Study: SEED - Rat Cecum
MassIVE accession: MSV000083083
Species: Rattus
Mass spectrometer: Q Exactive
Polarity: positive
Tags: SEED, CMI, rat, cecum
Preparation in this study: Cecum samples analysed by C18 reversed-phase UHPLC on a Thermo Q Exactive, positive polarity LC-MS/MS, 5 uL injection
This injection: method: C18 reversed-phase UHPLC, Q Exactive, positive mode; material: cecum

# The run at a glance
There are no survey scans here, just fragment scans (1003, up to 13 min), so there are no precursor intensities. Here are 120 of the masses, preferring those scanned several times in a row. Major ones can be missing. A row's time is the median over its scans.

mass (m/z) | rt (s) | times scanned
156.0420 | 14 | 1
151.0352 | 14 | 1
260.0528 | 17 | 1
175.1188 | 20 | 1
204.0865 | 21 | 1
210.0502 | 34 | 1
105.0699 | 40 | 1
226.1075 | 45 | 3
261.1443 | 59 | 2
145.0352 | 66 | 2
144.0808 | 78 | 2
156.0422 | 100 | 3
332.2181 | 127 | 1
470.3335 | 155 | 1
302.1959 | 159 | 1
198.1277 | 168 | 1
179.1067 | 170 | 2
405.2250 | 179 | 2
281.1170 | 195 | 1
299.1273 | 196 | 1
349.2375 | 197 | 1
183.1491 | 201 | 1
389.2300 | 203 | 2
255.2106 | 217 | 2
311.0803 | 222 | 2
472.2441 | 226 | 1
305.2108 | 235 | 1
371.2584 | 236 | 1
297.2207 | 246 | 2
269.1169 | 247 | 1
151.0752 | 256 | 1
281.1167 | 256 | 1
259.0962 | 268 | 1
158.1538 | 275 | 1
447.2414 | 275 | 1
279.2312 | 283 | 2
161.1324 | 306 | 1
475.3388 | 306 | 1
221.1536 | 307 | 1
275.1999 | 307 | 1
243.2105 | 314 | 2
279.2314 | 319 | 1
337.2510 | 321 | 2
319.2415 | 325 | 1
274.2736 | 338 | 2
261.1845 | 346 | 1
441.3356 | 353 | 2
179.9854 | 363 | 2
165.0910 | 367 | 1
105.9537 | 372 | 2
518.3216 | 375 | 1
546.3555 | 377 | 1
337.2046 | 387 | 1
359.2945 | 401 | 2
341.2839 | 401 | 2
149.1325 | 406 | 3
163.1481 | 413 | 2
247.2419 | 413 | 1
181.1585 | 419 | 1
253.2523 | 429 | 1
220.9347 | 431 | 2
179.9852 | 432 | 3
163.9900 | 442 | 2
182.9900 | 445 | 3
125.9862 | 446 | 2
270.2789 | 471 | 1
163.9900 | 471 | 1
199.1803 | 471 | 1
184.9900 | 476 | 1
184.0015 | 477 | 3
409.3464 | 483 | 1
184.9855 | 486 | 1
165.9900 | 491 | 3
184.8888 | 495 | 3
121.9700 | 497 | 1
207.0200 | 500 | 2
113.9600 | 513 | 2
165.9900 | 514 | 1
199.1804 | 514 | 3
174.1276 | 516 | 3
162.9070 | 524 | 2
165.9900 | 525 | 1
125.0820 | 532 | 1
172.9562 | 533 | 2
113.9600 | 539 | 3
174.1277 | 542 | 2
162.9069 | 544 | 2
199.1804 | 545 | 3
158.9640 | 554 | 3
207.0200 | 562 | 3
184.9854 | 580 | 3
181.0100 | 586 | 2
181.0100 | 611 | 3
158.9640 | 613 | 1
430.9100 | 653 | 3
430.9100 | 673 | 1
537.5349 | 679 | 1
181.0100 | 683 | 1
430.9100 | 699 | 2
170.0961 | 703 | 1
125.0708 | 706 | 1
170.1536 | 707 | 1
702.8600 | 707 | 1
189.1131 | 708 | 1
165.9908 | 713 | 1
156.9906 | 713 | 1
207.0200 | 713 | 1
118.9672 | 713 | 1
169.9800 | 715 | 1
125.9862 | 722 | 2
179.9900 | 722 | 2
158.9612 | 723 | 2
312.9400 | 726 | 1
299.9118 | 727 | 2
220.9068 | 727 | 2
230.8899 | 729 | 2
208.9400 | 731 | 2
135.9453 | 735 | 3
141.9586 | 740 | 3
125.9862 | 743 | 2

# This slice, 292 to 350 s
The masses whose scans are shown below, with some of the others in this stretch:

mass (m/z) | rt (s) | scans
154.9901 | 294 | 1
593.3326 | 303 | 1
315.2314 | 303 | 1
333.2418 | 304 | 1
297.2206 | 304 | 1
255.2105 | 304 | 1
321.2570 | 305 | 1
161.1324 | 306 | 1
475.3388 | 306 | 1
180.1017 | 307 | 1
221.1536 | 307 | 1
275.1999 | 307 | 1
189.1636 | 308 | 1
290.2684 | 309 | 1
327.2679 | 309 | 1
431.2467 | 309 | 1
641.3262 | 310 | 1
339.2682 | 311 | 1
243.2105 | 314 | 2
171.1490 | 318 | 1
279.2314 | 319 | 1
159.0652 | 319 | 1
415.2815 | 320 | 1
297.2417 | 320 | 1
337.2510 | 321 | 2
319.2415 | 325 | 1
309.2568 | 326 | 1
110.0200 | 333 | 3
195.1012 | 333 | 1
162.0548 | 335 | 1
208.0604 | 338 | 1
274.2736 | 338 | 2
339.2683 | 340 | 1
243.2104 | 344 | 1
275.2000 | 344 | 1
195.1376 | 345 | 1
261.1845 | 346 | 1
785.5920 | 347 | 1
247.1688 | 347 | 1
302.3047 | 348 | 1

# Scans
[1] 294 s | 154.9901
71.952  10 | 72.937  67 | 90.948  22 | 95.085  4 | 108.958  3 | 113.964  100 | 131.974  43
Likely inorganic or metal-containing ion.

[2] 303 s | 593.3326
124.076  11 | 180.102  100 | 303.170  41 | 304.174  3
Tentatively Urobilinogen, CCC1=C(C)C(Cc2[nH]c(Cc3[nH]c(CC4NC(=O)C(C)=C4CC)c(C)c3CCC(=O)O)c(CCC(=O)O)c2C)NC1=O (C33H44N4O6, [M+H]+).
Ranked candidates for C33H44N4O6 [M+H]+:
- Urobilinogen, CCC1=C(C)C(Cc2[nH]c(Cc3[nH]c(CC4NC(=O)C(C)=C4CC)c(C)c3CCC(=O)O)c(CCC(=O)O)c2C)NC1=O, p=0.62
- CCC1=C(C)C(Cc2[nH]c(Cc3[nH]c(CC4NC(=O)C(CC)=C4C)c(C)c3CCC(=O)O)c(CCC(=O)O)c2C)NC1=O, p=0.06
- other, p=0.32
Peak formulas, by exact mass:
- m/z 124.076 C7H10NO+
- m/z 180.102 C10H14NO2+
- m/z 303.170 C17H23N2O3+

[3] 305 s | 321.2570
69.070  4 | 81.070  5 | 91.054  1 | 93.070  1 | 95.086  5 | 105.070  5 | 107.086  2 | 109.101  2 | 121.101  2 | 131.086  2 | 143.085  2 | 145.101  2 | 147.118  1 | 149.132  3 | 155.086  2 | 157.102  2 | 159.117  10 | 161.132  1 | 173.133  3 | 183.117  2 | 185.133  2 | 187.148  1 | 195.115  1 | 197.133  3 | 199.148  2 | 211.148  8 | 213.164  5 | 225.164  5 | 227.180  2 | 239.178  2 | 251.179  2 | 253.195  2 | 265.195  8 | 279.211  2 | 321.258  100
Best ion formula, uncertain: C24H33+. A better scan would help confirm this.
Peak formulas, by exact mass:
- m/z 69.070 C5H9+
- m/z 81.070 C6H9+
- m/z 91.054 C7H7+
- m/z 93.070 C7H9+
- m/z 95.086 C7H11+
- m/z 105.070 C8H9+
- m/z 107.086 C8H11+
- m/z 109.101 C8H13+
- m/z 121.101 C9H13+
- m/z 131.086 C10H11+ (C14H22 lost)
- m/z 143.085 C11H11+ (C13H22 lost)
- m/z 145.101 C11H13+ (C13H20 lost)
- m/z 147.118 C11H15+ (C13H18 lost)
- m/z 149.132 C11H17+ (C13H16 lost)
- m/z 155.086 C12H11+ (C12H22 lost)
- m/z 157.102 C12H13+ (C12H20 lost)
- m/z 159.117 C12H15+ (C12H18 lost)
- m/z 161.132 C12H17+ (C12H16 lost)
- m/z 173.133 C13H17+ (C11H16 lost)
- m/z 183.117 C14H15+ (C10H18 lost)
- m/z 185.133 C14H17+ (C10H16 lost)
- m/z 187.148 C14H19+ (C10H14 lost)
- m/z 197.133 C15H17+ (C9H16 lost)
- m/z 199.148 C15H19+ (C9H14 lost)
- m/z 211.148 C16H19+ (C8H14 lost)
- m/z 213.164 C16H21+ (C8H12 lost)
- m/z 225.164 C17H21+ (C7H12 lost)
- m/z 227.180 C17H23+ (C7H10 lost)
- m/z 251.179 C19H23+ (C5H10 lost)
- m/z 253.195 C19H25+ (C5H8 lost)
- m/z 265.195 C20H25+ (C4H8 lost)
- m/z 279.211 C21H27+ (C3H6 lost)
- m/z 321.258 C24H33+ precursor

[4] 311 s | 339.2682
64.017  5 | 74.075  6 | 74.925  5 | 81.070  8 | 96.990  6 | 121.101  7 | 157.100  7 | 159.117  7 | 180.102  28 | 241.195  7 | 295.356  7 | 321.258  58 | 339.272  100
Precursor loses H2O to 321.258. By mass alone: 159.117 C12H15+, 121.101 C9H13+, 81.070 C6H9+. Formula: undetermined. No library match.

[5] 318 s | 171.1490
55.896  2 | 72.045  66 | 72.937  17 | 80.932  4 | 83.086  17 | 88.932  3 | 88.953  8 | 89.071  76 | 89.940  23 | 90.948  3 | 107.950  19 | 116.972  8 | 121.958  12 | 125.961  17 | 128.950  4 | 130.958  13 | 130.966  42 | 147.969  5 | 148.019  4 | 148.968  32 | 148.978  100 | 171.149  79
Best ion formula, uncertain: C9H19N2O+.

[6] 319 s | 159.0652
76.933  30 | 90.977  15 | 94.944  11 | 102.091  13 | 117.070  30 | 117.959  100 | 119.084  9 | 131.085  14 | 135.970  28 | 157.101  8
Likely inorganic or metal-containing ion. A better scan would help confirm this.

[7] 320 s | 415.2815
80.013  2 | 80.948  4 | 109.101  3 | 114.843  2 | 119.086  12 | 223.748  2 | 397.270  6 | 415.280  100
[M+Na]+ of C24H40O4; a weak lead is Deoxycholic acid, CC(CCC(=O)O)C1CCC2C3CCC4CC(O)CCC4(C)C3CC(O)C12C or something close to it.
Ranked candidates for C24H40O4 [M+Na]+:
- Deoxycholic acid, CC(CCC(=O)O)C1CCC2C3CCC4CC(O)CCC4(C)C3CC(O)C12C, p=0.25
- Isodeoxycholic acid, CC(CCC(=O)O)C1CCC2C3C(O)CC4CCCCC4(C)C3CC(O)C12C, p=0.10
- Hyodeoxycholic acid, CC(CCC(=O)O)C1CCC2C3CC(O)C4CC(O)CCC4(C)C3CCC12C, p=0.07
- CCCCC1(C(O)C=CC2CCC(=O)C2CCCCCCCC(=O)O)CCC1, p=0.06
- ChenoDeoxyCholic acid, CC(CCC(=O)O)C1CCC2C3C(O)CC4CC(O)CCC4(C)C3CCC12C, p=0.06
- other, p=0.46
Peak formulas, by exact mass:
- m/z 109.101 C8H13+
- m/z 119.086 C9H11+
- m/z 397.270 C24H38NaO3+ (H2O lost)
- m/z 415.280 C24H40NaO4+ precursor

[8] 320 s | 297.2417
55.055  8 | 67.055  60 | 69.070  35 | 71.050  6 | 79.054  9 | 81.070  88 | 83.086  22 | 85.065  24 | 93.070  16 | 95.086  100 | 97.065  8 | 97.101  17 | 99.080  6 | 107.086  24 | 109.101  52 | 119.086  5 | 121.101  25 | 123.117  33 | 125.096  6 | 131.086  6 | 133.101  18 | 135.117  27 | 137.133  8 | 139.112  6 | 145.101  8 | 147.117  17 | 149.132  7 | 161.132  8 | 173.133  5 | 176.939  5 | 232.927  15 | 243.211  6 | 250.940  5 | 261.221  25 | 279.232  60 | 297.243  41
Tentatively the lipid FA 18:1;O2 (C18H34O4, [M+H-H2O]+).
Peak formulas, by exact mass:
- m/z 55.055 C4H7+
- m/z 67.055 C5H7+
- m/z 69.070 C5H9+
- m/z 71.050 C4H7O+
- m/z 79.054 C6H7+
- m/z 81.070 C6H9+
- m/z 83.086 C6H11+
- m/z 85.065 C5H9O+
- m/z 93.070 C7H9+
- m/z 95.086 C7H11+
- m/z 97.065 C6H9O+
- m/z 97.101 C7H13+
- m/z 99.080 C6H11O+ (C12H22O2 lost)
- m/z 107.086 C8H11+ (C10H22O3 lost)
- m/z 109.101 C8H13+ (C10H20O3 lost)
- m/z 119.086 C9H11+
- m/z 121.101 C9H13+ (C9H20O3 lost)
- m/z 123.117 C9H15+ (C9H18O3 lost)
- m/z 125.096 C8H13O+ (C10H20O2 lost)
- m/z 131.086 C10H11+
- m/z 133.101 C10H13+
- m/z 135.117 C10H15+ (C8H18O3 lost)
- m/z 137.133 C10H17+ (C8H16O3 lost)
- m/z 139.112 C9H15O+ (C9H18O2 lost)
- m/z 145.101 C11H13+
- m/z 147.117 C11H15+
- m/z 149.132 C11H17+ (C7H16O3 lost)
- m/z 161.132 C12H17+
- m/z 243.211 C18H27+ (3 H2O lost)
- m/z 261.221 C18H29O+ (2 H2O lost)
- m/z 279.232 C18H31O2+ (H2O lost)
- m/z 297.243 C18H33O3+ precursor

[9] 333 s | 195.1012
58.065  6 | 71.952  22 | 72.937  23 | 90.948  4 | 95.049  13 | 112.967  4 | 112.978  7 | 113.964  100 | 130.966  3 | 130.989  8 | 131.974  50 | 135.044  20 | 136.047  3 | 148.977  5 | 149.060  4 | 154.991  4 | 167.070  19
C11H15O3+; most likely C11H14O3 as [M+H]+. No structure assigned. Some main peaks are unassigned, so the spectrum may be mixed.

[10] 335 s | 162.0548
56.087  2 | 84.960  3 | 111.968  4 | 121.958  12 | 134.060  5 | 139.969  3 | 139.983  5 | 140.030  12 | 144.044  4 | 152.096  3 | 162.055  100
Best ion formula, uncertain: C9H8NO2+.

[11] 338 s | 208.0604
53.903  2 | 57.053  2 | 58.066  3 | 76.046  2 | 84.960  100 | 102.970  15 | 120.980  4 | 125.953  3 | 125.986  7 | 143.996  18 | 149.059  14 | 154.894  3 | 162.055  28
C10H10NO4+; most likely C10H9NO4 as [M+H]+. No structure assigned. Some main peaks are unassigned, so the spectrum may be mixed.

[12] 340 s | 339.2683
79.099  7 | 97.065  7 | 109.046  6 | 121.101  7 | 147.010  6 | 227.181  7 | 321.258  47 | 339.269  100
Best ion formula, uncertain: C24H35O+.
Ranked candidates for C24H34O [M+H]+:
- CC12CCC3C(CCC4CC(=C5C=CC=C5)CCC43C)C1CCC2O, p=0.16
- C=C1CCC2(C)CCC3C4C(C)CC5=CC(=O)CCC5(C)C4CCC132, p=0.07
- C=CCC12CCC(C=C)CC1=CCC1C3CCCC(=O)C3(C)CCC12, p=0.07
- other, p=0.70
Peak formulas, by exact mass:
- m/z 97.065 C6H9O+
- m/z 121.101 C9H13+
- m/z 321.258 C24H33+ (H2O lost)
- m/z 339.269 C24H35O+ precursor

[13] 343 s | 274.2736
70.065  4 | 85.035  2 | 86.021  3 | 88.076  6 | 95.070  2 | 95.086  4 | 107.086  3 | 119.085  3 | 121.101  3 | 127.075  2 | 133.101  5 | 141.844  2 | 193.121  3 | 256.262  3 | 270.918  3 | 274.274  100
Ion formula C16H36NO2+; adduct and structure open.

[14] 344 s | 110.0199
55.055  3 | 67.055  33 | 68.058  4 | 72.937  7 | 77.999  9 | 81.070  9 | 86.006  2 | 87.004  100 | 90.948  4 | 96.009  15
Formula: undetermined. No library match.

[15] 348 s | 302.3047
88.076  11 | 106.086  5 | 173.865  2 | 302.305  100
Ion formula C18H40NO2+; adduct and structure open.
Peak formulas, by exact mass:
- m/z 88.076 C4H10NO+
- m/z 106.086 C4H12NO2+ (C14H28 lost)
- m/z 302.305 C18H40NO2+ precursor

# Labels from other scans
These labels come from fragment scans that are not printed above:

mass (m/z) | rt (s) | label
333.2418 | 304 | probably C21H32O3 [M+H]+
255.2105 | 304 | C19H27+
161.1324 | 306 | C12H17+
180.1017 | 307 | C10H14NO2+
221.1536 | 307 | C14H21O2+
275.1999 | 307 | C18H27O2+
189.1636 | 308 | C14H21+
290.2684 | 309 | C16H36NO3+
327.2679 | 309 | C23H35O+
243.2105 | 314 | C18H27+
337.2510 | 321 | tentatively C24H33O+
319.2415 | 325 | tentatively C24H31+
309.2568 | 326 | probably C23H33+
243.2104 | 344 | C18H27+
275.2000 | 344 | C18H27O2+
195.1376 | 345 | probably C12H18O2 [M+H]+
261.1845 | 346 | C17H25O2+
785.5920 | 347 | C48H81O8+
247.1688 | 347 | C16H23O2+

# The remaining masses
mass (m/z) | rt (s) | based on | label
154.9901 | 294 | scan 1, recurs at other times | probably an inorganic or metal-containing ion (perhaps background, or a peak's tail)
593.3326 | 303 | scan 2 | tentatively Urobilinogen, C33H44N4O6 [M+H]+
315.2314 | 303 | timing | probably [M+H-H2O]+ of the molecule that gives 333.2418 (C21H32O3)
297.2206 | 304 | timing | probably [M+H-2H2O]+ of the molecule that gives 333.2418 (C21H32O3)
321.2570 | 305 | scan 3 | tentatively C24H33+
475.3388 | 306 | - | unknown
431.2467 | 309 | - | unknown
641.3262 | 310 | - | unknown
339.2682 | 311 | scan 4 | unknown
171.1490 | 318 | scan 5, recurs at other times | tentatively C9H19N2O+ (perhaps background, or a peak's tail)
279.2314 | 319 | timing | probably [M+H-2H2O]+ of the molecule that gives 297.2417 (tentatively FA 18:1;O2)
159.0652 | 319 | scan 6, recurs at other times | probably an inorganic or metal-containing ion (perhaps background, or a peak's tail)
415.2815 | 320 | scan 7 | tentatively Deoxycholic acid or an isomer, C24H40O4 [M+Na]+
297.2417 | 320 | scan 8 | tentatively FA 18:1;O2, C18H34O4 [M+H-H2O]+
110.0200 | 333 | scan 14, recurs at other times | unknown (perhaps background, or a peak's tail)
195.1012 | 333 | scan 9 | probably C11H14O3 [M+H]+ (the spectrum may be mixed)
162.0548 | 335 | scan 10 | tentatively C9H8NO2+
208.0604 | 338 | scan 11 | probably C10H9NO4 [M+H]+ (the spectrum may be mixed)
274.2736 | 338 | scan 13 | probably C16H36NO2+
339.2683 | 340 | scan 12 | tentatively C24H35O+
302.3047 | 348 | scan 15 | C18H40NO2+

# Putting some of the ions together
- At 304 s, 3 masses probably come from one molecule, C21H32O3: 333.2418 [M+H]+, 315.2314 [M+H-H2O]+ and 297.2206 [M+H-2H2O]+.
- At 320 s, 2 masses probably come from one molecule, tentatively FA 18:1;O2 (C18H34O4): 297.2417 [M+H-H2O]+ and 279.2314 [M+H-2H2O]+.